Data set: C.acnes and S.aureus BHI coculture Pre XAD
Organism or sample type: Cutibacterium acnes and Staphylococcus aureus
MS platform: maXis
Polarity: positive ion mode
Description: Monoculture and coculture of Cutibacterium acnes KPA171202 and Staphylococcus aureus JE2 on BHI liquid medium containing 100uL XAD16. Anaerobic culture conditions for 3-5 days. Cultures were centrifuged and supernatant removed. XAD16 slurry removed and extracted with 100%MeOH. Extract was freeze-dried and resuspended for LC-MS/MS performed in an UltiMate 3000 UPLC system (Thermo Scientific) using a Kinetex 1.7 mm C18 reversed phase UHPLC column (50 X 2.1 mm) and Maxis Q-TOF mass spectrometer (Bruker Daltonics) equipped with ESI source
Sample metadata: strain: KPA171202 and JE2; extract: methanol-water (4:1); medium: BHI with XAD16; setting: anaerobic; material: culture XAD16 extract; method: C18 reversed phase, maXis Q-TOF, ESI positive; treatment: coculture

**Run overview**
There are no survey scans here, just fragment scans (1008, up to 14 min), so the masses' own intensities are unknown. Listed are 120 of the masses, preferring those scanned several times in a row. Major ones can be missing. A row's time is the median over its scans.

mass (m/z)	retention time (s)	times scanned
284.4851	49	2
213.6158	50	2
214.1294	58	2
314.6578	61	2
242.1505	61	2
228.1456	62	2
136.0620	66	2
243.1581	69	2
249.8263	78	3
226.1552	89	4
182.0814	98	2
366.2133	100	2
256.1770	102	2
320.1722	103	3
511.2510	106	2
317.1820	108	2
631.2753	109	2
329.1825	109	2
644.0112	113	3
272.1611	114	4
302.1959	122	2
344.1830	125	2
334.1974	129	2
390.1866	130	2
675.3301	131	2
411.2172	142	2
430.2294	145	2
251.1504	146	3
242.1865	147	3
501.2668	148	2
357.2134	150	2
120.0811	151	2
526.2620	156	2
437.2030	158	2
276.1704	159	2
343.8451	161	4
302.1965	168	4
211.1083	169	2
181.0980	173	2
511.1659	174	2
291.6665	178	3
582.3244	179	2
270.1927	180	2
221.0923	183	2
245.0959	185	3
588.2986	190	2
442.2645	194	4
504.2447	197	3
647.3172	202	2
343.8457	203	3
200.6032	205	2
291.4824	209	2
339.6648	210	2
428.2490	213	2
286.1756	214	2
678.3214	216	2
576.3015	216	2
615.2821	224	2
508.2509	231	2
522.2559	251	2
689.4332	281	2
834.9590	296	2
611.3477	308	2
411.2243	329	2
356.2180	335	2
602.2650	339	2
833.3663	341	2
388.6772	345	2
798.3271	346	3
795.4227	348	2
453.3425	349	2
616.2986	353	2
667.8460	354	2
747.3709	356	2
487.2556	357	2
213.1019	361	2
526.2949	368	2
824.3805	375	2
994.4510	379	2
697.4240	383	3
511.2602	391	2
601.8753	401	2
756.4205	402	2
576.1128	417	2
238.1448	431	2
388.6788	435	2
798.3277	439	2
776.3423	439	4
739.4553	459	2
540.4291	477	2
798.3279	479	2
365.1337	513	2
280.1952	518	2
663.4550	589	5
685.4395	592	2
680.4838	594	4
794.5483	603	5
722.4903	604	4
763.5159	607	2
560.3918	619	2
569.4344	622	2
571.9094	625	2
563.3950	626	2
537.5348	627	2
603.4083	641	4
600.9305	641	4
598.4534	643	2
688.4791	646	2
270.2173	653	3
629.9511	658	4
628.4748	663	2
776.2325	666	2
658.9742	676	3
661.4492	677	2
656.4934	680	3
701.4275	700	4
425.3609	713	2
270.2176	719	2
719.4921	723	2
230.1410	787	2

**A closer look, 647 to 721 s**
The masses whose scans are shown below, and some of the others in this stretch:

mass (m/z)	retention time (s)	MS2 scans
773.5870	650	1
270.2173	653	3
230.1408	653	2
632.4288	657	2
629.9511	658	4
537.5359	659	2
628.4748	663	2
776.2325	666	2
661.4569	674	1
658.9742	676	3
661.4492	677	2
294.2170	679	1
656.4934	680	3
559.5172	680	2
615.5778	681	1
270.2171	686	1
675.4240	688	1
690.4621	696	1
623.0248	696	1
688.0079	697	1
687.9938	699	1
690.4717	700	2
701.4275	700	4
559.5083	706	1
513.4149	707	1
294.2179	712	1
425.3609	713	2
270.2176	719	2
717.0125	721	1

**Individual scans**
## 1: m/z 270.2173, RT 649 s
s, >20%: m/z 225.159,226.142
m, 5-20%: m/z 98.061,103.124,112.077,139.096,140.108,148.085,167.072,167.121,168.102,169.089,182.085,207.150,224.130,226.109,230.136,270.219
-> Mass differences fit C2H7N to 225.159. C14H28N3O2+; most likely C14H27N3O2 as [M+H]+. No structure assigned. This scan alone may not settle the call. Estimated probability 0.78.

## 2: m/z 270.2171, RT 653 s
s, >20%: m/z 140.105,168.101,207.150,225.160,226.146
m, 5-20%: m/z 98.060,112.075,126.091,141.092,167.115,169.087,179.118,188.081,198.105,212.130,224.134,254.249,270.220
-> Mass differences fit C2H7N to 225.160. Ion formula C14H28N3O2+; adduct and structure open. This scan alone may not settle the call.

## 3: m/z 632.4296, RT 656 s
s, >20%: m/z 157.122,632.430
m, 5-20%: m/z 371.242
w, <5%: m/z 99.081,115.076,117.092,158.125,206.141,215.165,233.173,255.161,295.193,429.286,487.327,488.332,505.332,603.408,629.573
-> By mass alone: 117.092 C6H13O2+, 115.076 C6H11O2+, 99.081 C6H11O+. Ranked ion formulas (unconfirmed): C32H62N3O7S+ 0.22. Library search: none.

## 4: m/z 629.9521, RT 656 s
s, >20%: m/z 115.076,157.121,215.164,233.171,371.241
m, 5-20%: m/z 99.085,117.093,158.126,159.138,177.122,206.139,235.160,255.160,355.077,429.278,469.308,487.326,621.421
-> By mass alone: 159.138 C9H19O2+, 115.076 C6H11O2+. No formula scored well. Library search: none.

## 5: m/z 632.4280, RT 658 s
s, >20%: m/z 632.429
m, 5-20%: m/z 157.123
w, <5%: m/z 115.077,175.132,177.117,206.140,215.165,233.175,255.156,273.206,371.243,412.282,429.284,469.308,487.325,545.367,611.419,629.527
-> By mass alone: 157.123 C9H17O2+. No formula scored well. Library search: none.

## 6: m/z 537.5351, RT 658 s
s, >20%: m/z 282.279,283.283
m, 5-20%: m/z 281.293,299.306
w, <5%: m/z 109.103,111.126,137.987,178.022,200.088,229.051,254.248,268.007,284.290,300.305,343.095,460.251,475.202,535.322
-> [M+H]+ of C34H68N2O2; a weak lead is N-[2-(hexadecanoylamino)ethyl]hexadecanamide, CCCCCCCCCCCCCCCC(=O)NCCNC(=O)CCCCCCCCCCCCCCC or something close to it. This scan alone may not settle the call. Estimated probability 0.62.

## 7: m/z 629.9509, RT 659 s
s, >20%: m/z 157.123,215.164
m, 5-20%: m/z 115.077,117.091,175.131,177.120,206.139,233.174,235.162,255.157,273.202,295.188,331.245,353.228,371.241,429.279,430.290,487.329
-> By mass alone: 157.123 C9H17O2+. No formula scored well. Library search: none.

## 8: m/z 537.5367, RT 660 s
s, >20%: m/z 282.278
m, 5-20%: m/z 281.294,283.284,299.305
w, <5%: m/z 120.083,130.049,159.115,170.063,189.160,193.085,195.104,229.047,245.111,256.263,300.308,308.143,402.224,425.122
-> Tentative composition C34H69N2O2+. This scan alone may not settle the call. Estimated probability 0.53.
Structure candidates for C34H68N2O2 [M+H]+, most likely first:
N-[2-(hexadecanoylamino)ethyl]hexadecanamide, CCCCCCCCCCCCCCCC(=O)NCCNC(=O)CCCCCCCCCCCCCCC 0.31
other 0.69

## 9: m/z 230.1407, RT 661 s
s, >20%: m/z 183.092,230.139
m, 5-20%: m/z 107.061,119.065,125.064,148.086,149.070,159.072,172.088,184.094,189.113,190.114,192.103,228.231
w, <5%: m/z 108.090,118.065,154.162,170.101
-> Tentative composition C12H16N5+. This scan alone may not settle the call.

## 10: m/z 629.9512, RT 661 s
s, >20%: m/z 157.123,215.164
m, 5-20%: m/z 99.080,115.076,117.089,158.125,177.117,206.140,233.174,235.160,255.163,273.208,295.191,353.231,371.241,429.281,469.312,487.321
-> By mass alone: 157.123 C9H17O2+, 115.076 C6H11O2+. No formula scored well. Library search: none.

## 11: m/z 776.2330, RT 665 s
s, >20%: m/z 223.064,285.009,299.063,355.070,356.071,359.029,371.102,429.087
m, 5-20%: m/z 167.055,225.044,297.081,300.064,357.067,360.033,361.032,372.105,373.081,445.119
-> Likely siloxane background ion. Estimated probability 0.95.

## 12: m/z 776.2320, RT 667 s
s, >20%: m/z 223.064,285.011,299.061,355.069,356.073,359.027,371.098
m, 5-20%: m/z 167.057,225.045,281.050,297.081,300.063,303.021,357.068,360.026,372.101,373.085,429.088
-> Likely siloxane background ion. Estimated probability 0.95.

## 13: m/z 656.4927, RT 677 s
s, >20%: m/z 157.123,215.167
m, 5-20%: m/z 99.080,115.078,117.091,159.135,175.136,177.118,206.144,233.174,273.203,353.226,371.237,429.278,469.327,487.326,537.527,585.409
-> Assigned ions: 233.174 C12H25O4+, 157.123 C9H17O2+, 117.091 C6H13O2+, 99.080 C6H11O+. Tentative composition C33H70NO11+. Estimated probability 0.51.

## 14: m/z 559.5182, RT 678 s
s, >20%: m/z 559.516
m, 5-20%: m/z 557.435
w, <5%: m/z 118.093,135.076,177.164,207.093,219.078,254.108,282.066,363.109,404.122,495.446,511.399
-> Ion formula C34H68N2NaO2+; adduct and structure open. This ion alone may not settle the call.

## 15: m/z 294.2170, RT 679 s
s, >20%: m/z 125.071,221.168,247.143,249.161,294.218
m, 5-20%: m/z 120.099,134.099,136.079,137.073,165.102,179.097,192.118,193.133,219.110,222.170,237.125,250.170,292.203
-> Mass differences fit C2H7N to 249.161. Ranked ion formulas (unconfirmed): C16H28N3O2+ 0.09. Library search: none.

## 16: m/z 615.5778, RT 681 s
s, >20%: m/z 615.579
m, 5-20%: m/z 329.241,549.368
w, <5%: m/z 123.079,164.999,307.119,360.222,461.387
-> Tentative composition C38H76N2NaO2+. This ion alone may not settle the call.

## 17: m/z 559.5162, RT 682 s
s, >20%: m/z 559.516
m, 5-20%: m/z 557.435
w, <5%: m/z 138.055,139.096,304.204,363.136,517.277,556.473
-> Ion formula C34H68N2NaO2+; adduct and structure open. This ion alone may not settle the call.

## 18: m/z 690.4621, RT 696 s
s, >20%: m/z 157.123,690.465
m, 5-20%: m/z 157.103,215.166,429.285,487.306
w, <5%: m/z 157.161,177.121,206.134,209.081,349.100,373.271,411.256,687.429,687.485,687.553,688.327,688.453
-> By mass alone: 157.123 C9H17O2+. No formula scored well. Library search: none.

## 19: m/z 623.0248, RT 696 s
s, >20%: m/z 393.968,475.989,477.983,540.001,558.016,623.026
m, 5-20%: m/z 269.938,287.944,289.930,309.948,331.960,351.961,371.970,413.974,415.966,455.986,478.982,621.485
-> Likely inorganic or metal-containing ion. Estimated probability 0.80.

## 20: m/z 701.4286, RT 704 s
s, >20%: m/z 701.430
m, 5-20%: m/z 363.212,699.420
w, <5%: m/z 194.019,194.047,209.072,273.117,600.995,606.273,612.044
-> Tentative composition C40H61O10+. This scan alone may not settle the call.

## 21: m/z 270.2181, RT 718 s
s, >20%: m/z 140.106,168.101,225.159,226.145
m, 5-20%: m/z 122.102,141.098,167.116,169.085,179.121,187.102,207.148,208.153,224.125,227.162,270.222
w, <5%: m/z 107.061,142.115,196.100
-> Ion formula C14H28N3O2+; adduct and structure open. This scan alone may not settle the call. Estimated probability 0.91.

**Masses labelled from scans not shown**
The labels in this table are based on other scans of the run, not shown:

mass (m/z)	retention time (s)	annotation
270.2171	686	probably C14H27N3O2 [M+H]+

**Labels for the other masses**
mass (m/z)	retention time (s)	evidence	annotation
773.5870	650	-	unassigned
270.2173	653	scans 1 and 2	probably C14H27N3O2 [M+H]+
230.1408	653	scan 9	tentatively C12H16N5+
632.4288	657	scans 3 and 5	unassigned
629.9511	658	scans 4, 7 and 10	unassigned
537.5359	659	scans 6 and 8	tentatively N-[2-(hexadecanoylamino)ethyl]hexadecanamide or an isomer, C34H68N2O2 [M+H]+, usually a lab contaminant
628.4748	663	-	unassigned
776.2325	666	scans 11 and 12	probably a siloxane background ion
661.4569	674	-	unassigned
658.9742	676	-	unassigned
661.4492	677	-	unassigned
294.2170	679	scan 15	unassigned
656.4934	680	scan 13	tentatively C33H70NO11+
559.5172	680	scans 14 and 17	probably C34H68N2NaO2+
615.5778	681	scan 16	tentatively C38H76N2NaO2+
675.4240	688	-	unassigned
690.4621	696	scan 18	unassigned
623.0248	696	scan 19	probably an inorganic or metal-containing ion
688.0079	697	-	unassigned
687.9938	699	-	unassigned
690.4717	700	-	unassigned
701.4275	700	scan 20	tentatively C40H61O10+
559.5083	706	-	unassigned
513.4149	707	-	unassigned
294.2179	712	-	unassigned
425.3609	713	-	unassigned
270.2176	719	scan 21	probably C14H28N3O2+
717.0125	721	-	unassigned